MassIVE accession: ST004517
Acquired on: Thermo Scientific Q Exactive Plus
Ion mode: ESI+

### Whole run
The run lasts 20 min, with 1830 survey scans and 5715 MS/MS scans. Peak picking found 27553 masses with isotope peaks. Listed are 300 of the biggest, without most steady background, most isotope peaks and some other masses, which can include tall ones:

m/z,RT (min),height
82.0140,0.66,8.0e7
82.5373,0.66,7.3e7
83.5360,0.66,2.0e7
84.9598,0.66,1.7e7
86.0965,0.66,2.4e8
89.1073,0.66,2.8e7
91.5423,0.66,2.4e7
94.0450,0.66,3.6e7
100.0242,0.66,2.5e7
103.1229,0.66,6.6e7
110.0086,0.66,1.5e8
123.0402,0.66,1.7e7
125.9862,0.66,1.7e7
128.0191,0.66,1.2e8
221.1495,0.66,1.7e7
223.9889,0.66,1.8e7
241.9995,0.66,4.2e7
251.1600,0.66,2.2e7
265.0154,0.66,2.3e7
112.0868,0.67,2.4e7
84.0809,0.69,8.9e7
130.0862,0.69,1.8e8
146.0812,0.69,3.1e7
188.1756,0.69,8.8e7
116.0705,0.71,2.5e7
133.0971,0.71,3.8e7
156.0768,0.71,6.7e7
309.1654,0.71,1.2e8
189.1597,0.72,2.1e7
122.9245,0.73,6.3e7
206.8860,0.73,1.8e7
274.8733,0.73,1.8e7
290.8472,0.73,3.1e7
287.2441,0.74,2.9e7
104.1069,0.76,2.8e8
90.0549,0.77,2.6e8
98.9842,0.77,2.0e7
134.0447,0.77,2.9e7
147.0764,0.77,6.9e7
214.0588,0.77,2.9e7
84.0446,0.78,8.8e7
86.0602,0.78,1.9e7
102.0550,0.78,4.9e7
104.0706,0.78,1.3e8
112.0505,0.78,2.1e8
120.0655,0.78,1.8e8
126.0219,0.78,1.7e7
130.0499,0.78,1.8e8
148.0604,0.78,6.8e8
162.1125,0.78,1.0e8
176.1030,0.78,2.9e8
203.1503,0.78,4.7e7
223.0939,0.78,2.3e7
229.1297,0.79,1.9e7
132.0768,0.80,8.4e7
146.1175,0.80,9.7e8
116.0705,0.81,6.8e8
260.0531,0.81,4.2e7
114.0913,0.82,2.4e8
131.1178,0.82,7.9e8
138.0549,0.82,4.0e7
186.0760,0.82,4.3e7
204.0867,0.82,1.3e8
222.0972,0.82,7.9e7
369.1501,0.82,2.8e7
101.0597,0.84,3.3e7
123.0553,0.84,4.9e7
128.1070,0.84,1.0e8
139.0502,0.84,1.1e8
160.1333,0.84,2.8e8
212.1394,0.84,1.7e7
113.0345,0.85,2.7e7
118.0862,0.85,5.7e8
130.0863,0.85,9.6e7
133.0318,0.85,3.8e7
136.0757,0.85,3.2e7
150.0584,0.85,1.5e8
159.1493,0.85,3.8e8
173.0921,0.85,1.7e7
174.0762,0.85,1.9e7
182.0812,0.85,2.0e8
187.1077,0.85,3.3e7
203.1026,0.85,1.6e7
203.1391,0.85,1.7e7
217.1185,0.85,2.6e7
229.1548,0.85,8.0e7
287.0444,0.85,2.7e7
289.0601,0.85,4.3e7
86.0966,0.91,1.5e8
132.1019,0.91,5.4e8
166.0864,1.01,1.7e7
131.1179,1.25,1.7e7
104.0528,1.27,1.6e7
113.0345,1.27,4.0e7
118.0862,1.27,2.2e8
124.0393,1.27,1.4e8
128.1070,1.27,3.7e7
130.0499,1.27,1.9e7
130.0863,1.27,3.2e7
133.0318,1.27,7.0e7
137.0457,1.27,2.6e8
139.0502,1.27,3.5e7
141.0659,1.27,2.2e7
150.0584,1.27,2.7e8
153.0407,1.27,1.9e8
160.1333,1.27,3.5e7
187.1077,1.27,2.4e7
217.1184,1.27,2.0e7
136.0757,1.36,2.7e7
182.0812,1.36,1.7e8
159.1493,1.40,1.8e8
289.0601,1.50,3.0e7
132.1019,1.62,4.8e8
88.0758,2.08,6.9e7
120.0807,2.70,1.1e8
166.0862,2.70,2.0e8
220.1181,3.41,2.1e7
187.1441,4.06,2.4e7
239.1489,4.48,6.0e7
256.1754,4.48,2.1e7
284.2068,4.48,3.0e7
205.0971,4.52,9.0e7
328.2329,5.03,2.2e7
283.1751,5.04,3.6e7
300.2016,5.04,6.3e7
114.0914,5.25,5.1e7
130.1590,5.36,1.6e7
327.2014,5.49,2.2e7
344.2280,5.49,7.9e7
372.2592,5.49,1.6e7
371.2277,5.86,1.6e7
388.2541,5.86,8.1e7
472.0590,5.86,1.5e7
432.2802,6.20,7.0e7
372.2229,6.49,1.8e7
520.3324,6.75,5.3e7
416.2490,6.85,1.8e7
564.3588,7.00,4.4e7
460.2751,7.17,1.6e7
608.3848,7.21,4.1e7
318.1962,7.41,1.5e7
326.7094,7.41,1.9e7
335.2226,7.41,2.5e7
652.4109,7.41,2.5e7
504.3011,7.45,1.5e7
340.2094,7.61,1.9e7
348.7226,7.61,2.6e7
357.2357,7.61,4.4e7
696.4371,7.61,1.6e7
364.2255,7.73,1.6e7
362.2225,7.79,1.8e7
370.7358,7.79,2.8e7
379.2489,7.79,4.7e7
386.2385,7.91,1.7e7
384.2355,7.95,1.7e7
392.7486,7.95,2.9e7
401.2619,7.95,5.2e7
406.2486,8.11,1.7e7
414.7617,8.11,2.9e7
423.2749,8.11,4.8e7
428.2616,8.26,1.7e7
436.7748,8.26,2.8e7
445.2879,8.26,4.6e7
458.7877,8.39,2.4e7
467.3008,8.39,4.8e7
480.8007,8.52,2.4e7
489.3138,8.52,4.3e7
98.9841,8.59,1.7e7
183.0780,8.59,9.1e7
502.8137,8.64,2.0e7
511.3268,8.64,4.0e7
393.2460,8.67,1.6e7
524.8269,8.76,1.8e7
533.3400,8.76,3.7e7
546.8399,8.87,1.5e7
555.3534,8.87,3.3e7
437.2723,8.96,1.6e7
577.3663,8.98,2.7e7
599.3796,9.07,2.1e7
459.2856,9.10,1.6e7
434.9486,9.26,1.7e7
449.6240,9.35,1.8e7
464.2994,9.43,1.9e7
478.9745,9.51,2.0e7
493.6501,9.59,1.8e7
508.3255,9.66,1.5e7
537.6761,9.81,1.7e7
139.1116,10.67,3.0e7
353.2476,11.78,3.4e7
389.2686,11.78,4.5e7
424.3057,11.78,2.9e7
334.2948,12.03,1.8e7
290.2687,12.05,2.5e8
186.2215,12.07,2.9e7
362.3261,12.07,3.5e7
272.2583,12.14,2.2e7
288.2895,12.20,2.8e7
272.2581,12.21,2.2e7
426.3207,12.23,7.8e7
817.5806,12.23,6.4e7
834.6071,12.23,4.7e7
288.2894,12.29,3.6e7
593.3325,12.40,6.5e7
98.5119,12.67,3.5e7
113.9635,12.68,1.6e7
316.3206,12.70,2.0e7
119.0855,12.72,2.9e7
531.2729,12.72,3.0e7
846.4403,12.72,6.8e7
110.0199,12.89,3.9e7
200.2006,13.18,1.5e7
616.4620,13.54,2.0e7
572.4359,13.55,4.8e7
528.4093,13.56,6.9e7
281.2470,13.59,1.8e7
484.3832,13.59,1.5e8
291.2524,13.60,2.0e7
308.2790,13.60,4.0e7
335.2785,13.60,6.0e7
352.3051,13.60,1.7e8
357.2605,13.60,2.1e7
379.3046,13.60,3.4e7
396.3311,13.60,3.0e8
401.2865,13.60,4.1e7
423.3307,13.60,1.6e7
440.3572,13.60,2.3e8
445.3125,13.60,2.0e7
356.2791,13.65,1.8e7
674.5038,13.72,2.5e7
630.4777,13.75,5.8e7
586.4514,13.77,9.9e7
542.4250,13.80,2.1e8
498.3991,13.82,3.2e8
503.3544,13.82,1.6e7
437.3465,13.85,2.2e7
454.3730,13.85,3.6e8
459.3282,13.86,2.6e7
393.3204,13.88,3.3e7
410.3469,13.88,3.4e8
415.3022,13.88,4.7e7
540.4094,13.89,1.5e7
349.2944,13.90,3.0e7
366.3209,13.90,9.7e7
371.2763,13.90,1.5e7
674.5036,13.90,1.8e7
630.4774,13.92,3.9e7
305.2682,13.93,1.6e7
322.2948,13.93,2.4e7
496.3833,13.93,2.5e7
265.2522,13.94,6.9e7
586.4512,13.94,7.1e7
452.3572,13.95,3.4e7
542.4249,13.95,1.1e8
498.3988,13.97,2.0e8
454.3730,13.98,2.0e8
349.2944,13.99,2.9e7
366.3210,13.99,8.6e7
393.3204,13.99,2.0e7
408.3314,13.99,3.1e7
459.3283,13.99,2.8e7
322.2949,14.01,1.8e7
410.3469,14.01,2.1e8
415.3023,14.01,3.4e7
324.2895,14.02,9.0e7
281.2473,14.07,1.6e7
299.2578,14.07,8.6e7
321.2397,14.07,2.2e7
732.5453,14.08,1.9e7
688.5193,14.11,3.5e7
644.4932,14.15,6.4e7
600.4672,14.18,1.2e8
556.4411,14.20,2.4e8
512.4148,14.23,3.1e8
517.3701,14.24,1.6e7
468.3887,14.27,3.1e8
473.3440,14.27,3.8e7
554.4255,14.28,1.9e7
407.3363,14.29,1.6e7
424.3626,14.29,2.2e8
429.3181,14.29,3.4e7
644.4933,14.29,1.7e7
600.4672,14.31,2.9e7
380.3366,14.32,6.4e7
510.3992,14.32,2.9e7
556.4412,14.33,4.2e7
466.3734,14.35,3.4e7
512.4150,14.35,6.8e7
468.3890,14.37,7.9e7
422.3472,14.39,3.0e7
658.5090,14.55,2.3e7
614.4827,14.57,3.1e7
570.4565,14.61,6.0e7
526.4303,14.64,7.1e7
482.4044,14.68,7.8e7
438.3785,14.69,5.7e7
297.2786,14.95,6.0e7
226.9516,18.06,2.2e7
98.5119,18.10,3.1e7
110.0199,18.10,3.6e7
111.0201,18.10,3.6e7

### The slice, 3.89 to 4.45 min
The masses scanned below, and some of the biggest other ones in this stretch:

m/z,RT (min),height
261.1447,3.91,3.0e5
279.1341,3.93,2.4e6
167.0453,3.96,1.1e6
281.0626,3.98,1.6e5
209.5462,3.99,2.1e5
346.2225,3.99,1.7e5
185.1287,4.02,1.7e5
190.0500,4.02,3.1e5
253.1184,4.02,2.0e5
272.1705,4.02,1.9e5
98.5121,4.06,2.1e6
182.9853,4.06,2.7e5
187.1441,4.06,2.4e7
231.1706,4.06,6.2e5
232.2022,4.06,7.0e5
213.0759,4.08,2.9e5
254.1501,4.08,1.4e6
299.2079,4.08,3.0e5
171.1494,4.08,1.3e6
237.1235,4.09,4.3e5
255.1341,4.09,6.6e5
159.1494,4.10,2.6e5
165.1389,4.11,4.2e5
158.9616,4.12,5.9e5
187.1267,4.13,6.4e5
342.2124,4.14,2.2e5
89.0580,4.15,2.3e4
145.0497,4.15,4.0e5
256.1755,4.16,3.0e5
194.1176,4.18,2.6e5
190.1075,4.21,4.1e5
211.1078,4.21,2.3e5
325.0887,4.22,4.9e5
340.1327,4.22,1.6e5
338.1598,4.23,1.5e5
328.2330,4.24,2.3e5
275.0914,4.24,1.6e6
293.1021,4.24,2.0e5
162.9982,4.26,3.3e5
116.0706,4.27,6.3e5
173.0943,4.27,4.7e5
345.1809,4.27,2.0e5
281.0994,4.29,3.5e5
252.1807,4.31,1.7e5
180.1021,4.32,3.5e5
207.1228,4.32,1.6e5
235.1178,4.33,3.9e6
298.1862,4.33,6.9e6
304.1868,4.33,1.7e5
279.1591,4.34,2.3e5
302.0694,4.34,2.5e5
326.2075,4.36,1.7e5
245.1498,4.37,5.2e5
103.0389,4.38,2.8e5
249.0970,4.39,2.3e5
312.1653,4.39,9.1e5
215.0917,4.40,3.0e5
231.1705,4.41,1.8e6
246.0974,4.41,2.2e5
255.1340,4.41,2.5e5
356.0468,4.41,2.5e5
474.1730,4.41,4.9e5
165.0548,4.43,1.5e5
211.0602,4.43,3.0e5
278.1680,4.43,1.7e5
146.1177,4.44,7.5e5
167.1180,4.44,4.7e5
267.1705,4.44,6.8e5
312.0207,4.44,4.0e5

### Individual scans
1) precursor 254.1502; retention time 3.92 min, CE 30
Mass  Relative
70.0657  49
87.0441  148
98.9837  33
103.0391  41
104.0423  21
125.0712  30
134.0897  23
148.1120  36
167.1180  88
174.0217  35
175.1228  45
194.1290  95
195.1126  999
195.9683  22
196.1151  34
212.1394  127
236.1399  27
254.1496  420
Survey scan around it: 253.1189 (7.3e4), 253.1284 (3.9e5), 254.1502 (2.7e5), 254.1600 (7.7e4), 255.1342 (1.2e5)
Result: Ion formula C12H20N3O3+; adduct and structure open.
Annotated peaks:
  254.1496 precursor
  212.1394 C10H18N3O2+ (loss of C2H2O)
  195.1126 C10H15N2O2+ (loss of C2H5NO)
  194.1290 C10H16N3O+ (loss of C2H4O2)
  175.1228 C11H15N2+ (loss of CH5NO3)
  167.1180 C9H15N2O+ (loss of C3H5NO2)
  103.0391 C4H7O3+
  87.0441 C4H7O2+
  70.0657 C4H8N+

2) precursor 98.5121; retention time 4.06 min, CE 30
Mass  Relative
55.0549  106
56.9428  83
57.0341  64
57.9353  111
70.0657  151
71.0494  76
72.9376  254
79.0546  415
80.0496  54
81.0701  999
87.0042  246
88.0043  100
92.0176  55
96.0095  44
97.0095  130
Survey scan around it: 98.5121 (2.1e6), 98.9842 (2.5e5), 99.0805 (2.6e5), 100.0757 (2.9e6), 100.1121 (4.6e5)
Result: Unknown.

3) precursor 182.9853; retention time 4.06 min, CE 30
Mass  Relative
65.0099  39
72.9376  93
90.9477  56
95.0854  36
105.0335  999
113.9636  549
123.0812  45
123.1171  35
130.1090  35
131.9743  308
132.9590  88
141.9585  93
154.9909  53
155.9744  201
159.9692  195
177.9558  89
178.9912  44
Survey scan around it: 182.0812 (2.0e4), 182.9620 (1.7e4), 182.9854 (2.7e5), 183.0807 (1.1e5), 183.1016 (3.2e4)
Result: Reads as inorganic or metal-containing ion.

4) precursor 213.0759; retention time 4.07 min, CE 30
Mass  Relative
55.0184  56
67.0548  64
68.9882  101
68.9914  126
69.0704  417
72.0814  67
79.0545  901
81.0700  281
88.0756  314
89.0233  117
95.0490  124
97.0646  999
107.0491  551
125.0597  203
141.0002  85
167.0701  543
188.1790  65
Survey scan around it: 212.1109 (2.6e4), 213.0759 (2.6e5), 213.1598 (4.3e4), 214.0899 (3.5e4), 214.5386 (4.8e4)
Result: C10H13O5+; most likely C10H12O5 as [M+H]+. No structure assigned.
Annotated peaks:
  167.0701 C9H11O3+ (loss of CH2O2)
  125.0597 C7H9O2+ (loss of C3H4O3)
  107.0491 C7H7O+
  97.0646 C6H9O+
  95.0490 C6H7O+
  89.0233 C3H5O3+
  81.0700 C6H9+
  79.0545 C6H7+
  69.0704 C5H9+
  67.0548 C5H7+
  55.0184 C3H3O+

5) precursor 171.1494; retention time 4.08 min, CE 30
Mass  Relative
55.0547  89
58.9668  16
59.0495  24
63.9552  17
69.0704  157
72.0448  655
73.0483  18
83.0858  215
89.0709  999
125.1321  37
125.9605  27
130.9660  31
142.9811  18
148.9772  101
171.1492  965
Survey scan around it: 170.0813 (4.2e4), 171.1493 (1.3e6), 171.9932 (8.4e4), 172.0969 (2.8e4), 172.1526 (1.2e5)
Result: C9H19N2O+; most likely C9H18N2O as [M+H]+. No structure assigned.
Annotated peaks:
  171.1492 precursor
  89.0709 C3H9N2O+ (loss of C6H10)
  83.0858 C6H11+ (loss of C3H8N2O)
  72.0448 C3H6NO+ (loss of C6H13N)
  69.0704 C5H9+
  55.0547 C4H7+
Ranked candidates for C9H18N2O [M+H]+:
  3-Cyclohexyl-1,1-dimethylurea, CN(C)C(=O)NC1CCCCC1, p=28%
  not listed, p=72%

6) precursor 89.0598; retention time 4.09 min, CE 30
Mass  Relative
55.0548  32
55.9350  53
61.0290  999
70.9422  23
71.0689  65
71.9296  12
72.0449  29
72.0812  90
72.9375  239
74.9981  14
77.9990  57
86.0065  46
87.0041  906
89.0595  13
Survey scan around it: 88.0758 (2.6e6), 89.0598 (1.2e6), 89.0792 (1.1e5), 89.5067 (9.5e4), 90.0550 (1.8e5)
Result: C4H9O2+; most likely C4H8O2 as [M+H]+. No structure assigned. Some main peaks are unassigned, so the spectrum may be mixed.

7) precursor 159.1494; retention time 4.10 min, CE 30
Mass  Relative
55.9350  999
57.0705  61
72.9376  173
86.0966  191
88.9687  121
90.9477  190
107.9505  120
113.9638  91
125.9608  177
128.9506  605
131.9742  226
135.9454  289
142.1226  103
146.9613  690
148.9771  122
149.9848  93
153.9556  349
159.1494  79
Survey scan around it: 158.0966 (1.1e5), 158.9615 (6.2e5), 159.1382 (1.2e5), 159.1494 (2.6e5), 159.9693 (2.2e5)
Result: [M+H]+ of C8H18N2O, probably C3:0 Cadaverine, CCC(=O)NCCCCCN. Some main peaks are unassigned, so the spectrum may be mixed. The spectrum may be mixed.

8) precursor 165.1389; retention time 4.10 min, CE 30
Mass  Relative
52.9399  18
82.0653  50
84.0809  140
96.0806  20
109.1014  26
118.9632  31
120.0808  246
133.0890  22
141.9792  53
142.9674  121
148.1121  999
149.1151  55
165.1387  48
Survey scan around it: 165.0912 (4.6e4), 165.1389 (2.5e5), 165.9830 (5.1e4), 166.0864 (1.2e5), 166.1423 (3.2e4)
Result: Ion formula C10H17N2+; adduct and structure open.
Annotated peaks:
  165.1387 precursor
  148.1121 C10H14N+ (loss of NH3)
  120.0808 C8H10N+ (loss of C2H7N)
  84.0809 C5H10N+ (loss of C5H7N)
  82.0653 C5H8N+ (loss of C5H9N)
Ranked candidates for C10H16N2 [M+H]+:
  2-(1-methylpyrrol-2-yl)piperidine, Cn1cccc1C1CCCCN1, p=14%
  not listed, p=86%

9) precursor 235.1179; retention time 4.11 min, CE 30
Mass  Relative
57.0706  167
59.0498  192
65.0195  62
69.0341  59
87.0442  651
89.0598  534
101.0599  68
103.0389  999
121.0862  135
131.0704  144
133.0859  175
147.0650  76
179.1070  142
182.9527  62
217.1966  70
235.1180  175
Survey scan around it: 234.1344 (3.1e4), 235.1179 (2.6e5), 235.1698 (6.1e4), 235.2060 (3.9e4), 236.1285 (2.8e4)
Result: C10H19O6+; most likely C10H18O6 as [M+H]+. No structure assigned.
Annotated peaks:
  235.1180 precursor
  147.0650 C6H11O4+ (loss of C4H8O2)
  131.0704 C6H11O3+
  121.0862 C5H13O3+
  103.0389 C4H7O3+
  101.0599 C5H9O2+
  89.0598 C4H9O2+
  87.0442 C4H7O2+
  69.0341 C4H5O+
  59.0498 C3H7O+
  57.0706 C4H9+
Ranked candidates:
  O=C1COCCOCCOCCOCCO1 as [M+H]+ (in silico), p=12%
  O=C(CO)OCCOCCOCCOCCO as [M+H-H2O]+, p=5%
  not listed, p=83%

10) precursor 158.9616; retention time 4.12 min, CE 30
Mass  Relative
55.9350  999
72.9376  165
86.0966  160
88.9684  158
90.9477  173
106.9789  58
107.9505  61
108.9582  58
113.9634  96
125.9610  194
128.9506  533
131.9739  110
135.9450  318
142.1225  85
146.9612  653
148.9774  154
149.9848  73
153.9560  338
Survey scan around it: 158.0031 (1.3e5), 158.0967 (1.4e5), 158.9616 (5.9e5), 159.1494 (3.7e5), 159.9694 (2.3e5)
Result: Reads as salt cluster ion.

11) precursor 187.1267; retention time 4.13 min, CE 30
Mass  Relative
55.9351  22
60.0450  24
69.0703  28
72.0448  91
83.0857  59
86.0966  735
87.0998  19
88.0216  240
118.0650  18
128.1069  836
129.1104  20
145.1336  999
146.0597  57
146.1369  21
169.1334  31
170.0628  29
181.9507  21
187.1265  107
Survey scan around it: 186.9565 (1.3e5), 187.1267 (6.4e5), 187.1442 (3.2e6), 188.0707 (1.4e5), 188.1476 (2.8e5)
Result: Ion formula C9H19N2S+; adduct and structure open. This scan alone may not settle the call. Some main peaks are unassigned, so the spectrum may be mixed. The spectrum may be mixed.

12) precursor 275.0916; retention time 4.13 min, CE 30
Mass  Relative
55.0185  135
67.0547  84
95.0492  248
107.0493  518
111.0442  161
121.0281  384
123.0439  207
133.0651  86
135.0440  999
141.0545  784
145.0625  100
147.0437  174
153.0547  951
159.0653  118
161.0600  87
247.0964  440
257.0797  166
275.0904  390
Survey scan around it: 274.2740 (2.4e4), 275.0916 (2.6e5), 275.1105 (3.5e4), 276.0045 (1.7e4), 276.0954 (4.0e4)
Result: C15H15O5+; most likely C15H14O5 as [M+H]+. No structure assigned.
Annotated peaks:
  275.0904 precursor
  247.0964 C14H15O4+ (loss of CO)
  161.0600 C10H9O2+
  159.0653 C7H11O4+
  153.0547 C8H9O3+
  147.0437 C9H7O2+
  141.0545 C7H9O3+
  135.0440 C8H7O2+
  133.0651 C9H9O+
  123.0439 C7H7O2+
  121.0281 C7H5O2+
  111.0442 C6H7O2+
  107.0493 C7H7O+
  95.0492 C6H7O+
  67.0547 C5H7+
  55.0185 C3H3O+

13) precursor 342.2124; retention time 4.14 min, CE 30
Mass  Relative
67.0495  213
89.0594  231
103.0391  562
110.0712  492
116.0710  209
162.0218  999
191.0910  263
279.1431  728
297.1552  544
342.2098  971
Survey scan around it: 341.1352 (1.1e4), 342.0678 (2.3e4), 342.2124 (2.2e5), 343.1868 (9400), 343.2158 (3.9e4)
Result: Losses from the precursor: C2H7N to 297.1552. Low-mass fragments fit 116.0710 C5H10NO2+, 110.0712 C5H8N3+, 103.0391 C4H7O3+, 89.0594 C4H9O2+.

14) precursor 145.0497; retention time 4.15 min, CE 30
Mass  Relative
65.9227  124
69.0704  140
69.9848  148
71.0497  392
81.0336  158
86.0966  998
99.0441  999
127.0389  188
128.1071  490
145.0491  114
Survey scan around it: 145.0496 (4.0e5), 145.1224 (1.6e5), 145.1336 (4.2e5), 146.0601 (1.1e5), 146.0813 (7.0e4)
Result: Losses from the precursor: CH2O2 to 99.0441, C2H2O3 to 71.0497. Low-mass fragments fit 127.0389 C6H7O3+, 99.0441 C5H7O2+, 81.0336 C5H5O+, 71.0497 C4H7O+, 69.0704 C5H9+. The spectrum may be mixed.

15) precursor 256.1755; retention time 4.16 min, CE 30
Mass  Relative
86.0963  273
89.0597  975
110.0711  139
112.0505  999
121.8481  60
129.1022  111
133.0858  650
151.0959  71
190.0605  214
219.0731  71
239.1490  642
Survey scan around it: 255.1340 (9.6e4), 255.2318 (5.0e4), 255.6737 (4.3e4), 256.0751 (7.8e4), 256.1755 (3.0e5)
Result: Ion formula C10H26NO6+; adduct and structure open. Likely class: Organooxygen compounds.
Annotated peaks:
  239.1490 C10H23O6+ (loss of NH3)
  151.0959 C6H15O4+
  89.0597 C4H9O2+

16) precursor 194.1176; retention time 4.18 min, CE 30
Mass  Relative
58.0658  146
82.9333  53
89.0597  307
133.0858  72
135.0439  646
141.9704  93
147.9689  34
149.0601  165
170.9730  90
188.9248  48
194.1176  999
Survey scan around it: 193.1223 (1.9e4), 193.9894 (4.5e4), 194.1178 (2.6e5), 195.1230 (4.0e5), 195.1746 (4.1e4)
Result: Losses from the precursor: C2H7N to 149.0601, C3H9N to 135.0439. Low-mass fragments fit 89.0597 C4H9O2+, 58.0658 C3H8N+.

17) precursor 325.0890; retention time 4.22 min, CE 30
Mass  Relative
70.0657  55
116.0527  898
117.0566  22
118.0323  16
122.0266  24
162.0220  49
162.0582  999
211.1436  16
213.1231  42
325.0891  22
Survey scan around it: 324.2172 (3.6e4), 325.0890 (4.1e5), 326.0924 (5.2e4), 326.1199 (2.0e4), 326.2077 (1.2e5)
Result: Candidate ion formulas, none certain: C11H21N2O5S2+ 0.80. The first would be C11H20N2O5S2 as [M+H]+. Assuming C11H21N2O5S2+: fragment formulas: 213.1231 C10H17N2O3+, 162.0582 C6H12NO2S+, 162.0220 C5H8NO3S+, 116.0527 C5H10NS+, 70.0657 C4H8N+.

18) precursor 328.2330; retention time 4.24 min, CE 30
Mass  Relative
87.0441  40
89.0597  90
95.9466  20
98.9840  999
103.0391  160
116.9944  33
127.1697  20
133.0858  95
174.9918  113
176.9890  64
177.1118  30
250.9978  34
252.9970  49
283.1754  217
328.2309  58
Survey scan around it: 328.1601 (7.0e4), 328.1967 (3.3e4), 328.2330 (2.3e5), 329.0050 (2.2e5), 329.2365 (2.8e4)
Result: Ion formula probably C14H34NO7+. The call may need more than this one scan. Some main peaks are unassigned, so the spectrum may be mixed.

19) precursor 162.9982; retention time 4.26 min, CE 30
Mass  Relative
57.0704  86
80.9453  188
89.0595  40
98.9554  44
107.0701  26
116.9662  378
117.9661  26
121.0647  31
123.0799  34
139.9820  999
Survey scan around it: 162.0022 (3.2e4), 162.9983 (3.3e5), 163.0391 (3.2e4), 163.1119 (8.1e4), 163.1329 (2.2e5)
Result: Reads as inorganic or metal-containing ion. The spectrum may be mixed.

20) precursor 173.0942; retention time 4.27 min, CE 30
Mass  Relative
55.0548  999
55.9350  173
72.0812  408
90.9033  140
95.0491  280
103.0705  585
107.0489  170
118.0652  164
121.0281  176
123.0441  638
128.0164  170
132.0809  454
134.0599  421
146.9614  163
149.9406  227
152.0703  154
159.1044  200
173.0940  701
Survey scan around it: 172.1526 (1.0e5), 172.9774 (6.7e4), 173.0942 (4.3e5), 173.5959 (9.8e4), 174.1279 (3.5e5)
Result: Low-mass fragments fit 132.0809 C9H10N+, 118.0652 C8H8N+, 107.0489 C7H7O+, 95.0491 C6H7O+, 72.0812 C4H10N+, 55.0548 C4H7+.

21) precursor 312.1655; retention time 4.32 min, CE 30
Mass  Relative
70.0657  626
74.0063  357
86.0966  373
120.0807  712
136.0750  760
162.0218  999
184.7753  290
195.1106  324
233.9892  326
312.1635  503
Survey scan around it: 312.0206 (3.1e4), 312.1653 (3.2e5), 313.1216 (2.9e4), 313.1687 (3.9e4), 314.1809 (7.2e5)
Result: Ion formula probably C12H26NO8+. The call may need more than this one scan.

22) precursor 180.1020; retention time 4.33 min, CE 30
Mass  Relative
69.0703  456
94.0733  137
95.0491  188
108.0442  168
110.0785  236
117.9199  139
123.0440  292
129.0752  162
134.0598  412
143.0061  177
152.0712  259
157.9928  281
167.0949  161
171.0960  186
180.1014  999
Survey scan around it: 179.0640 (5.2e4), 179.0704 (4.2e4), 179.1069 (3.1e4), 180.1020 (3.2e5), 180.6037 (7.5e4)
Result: C10H14NO2+; most likely C10H13NO2 as [M+H]+. No structure assigned.
Annotated peaks:
  180.1014 precursor
  167.0949 C9H13NO2+•
  152.0712 C8H10NO2+ (loss of C2H4)
  134.0598 C8H8NO+ (loss of C2H6O)
  123.0440 C7H7O2+ (loss of C3H7N)
  108.0442 C6H6NO+ (loss of C4H8O)
  95.0491 C6H7O+ (loss of C4H7NO)
  69.0703 C5H9+

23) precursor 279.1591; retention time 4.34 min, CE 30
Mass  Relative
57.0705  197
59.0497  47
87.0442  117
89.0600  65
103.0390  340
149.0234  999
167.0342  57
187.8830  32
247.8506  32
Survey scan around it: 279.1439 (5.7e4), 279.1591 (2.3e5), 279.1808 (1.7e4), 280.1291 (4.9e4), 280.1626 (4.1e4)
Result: C16H23O4+; most likely C16H22O4 as [M+H]+. No structure assigned.
Annotated peaks:
  167.0342 C8H7O4+
  149.0234 C8H5O3+
  103.0390 C4H7O3+
  87.0442 C4H7O2+
  59.0497 C3H7O+
  57.0705 C4H9+

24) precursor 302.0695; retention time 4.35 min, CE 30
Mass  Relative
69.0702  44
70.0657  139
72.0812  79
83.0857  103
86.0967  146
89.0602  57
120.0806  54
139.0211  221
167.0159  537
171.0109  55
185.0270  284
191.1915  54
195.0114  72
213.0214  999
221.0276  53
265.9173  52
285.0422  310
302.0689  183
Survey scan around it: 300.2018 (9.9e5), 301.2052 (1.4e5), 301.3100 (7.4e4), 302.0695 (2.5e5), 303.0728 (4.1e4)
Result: Ion formula C12H16NO6S+; adduct and structure open.
Annotated peaks:
  302.0689 precursor
  285.0422 C12H13O6S+ (loss of NH3)
  221.0276 C11H9O3S+
  213.0214 C9H9O4S+ (loss of C3H7NO2)
  195.0114 C9H7O3S+
  185.0270 C8H9O3S+
  171.0109 C7H7O3S+
  167.0159 C8H7O2S+
  139.0211 C7H7OS+
  120.0806 C8H10N+
  89.0602 C4H9O2+
  86.0967 C5H12N+
  83.0857 C6H11+
  72.0812 C4H10N+
  70.0657 C4H8N+
  69.0702 C5H9+

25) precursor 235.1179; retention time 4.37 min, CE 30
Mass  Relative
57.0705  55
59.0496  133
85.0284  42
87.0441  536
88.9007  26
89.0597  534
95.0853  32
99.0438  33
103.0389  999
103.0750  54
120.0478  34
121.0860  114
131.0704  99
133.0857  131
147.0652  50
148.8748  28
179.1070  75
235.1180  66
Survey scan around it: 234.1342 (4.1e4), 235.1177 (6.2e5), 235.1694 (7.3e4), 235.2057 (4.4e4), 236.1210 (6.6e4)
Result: Ion formula C10H19O6+; adduct and structure open.
Annotated peaks:
  235.1180 precursor
  147.0652 C6H11O4+ (loss of C4H8O2)
  131.0704 C6H11O3+
  121.0860 C5H13O3+
  103.0750 C5H11O2+
  103.0389 C4H7O3+
  89.0597 C4H9O2+
  87.0441 C4H7O2+
  85.0284 C4H5O2+
  59.0496 C3H7O+
  57.0705 C4H9+

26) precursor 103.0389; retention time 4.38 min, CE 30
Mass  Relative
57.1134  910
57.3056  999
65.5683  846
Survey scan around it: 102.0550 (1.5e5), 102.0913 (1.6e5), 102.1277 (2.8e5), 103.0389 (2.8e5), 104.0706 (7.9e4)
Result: Ion formula C4H7O3+; adduct and structure open. Possibly formed in the source. Some main peaks are unassigned, so the spectrum may be mixed.

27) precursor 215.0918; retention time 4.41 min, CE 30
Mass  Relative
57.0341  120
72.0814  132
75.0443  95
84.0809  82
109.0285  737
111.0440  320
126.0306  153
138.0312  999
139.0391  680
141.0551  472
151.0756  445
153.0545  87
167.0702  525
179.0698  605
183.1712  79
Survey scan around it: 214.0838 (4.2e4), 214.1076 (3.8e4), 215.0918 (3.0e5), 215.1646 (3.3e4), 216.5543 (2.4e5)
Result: C10H15O5+; most likely C10H14O5 as [M+H]+. No structure assigned. Likely class: Phenols.
Annotated peaks:
  179.0698 C10H11O3+ (loss of 2 H2O)
  167.0702 C9H11O3+ (loss of CH4O2)
  153.0545 C8H9O3+ (loss of C2H6O2)
  151.0756 C9H11O2+ (loss of CH2O2 + H2O)
  141.0551 C7H9O3+ (loss of C3H6O2)
  139.0391 C7H7O3+ (loss of C3H8O2)
  138.0312 C7H6O3+•
  126.0306 C6H6O3+•
  111.0440 C6H7O2+
  109.0285 C6H5O2+
  75.0443 C3H7O2+
  57.0341 C3H5O+

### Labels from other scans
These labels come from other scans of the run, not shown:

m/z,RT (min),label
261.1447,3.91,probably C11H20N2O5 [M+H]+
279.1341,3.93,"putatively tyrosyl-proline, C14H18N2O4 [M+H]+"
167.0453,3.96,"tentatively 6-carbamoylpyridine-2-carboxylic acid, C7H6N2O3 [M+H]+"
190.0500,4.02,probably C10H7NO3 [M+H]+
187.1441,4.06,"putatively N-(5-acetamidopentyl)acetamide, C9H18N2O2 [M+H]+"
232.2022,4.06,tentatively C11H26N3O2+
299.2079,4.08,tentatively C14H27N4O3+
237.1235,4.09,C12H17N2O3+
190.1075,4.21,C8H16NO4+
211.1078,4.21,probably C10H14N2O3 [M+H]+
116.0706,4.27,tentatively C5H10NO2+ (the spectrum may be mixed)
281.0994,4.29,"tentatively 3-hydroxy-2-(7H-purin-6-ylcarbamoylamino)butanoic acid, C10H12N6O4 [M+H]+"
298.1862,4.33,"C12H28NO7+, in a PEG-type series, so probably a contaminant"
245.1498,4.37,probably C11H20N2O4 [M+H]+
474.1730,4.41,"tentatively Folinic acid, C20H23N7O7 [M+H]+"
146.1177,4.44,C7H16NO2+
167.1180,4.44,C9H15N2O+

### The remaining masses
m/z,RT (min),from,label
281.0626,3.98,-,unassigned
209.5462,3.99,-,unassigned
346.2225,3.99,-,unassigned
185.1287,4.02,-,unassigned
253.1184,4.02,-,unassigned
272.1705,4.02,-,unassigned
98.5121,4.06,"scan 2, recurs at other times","unassigned (perhaps background, or a peak's tail)"
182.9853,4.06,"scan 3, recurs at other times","probably an inorganic or metal-containing ion (perhaps background, or a peak's tail)"
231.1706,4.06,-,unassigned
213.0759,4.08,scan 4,probably C10H12O5 [M+H]+
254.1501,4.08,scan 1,C12H20N3O3+
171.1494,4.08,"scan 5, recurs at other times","probably C9H18N2O [M+H]+ (perhaps background, or a peak's tail)"
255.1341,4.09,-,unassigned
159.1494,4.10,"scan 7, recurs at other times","likely C3:0 Cadaverine, C8H18N2O [M+H]+ (the spectrum may be mixed) (perhaps background, or a peak's tail)"
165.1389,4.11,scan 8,C10H17N2+
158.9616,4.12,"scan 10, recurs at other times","probably a salt cluster ion (perhaps background, or a peak's tail)"
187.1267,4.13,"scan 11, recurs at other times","probably C9H19N2S+ (the spectrum may be mixed) (perhaps background, or a peak's tail)"
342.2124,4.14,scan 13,unassigned
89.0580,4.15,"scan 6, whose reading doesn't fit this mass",unassigned
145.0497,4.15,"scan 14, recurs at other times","unassigned (perhaps background, or a peak's tail)"
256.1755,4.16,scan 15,C10H26NO6+
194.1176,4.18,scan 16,unassigned
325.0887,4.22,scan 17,unassigned
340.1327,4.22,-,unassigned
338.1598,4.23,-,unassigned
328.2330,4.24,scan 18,tentatively C14H34NO7+ (the spectrum may be mixed)
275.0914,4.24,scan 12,probably C15H14O5 [M+H]+
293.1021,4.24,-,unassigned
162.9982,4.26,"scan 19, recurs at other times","probably an inorganic or metal-containing ion (perhaps background, or a peak's tail)"
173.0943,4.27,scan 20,unassigned
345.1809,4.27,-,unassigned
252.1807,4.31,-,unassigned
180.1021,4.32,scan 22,probably C10H13NO2 [M+H]+
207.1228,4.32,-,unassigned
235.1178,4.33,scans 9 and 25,probably C10H18O6 [M+H]+
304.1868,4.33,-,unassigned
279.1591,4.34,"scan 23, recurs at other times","probably C16H22O4 [M+H]+ (perhaps background, or a peak's tail)"
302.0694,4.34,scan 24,C12H16NO6S+
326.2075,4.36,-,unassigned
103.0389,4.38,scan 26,probably C4H7O3+ (the spectrum may be mixed)
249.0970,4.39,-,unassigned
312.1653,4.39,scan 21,tentatively C12H26NO8+
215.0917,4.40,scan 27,probably C10H14O5 [M+H]+
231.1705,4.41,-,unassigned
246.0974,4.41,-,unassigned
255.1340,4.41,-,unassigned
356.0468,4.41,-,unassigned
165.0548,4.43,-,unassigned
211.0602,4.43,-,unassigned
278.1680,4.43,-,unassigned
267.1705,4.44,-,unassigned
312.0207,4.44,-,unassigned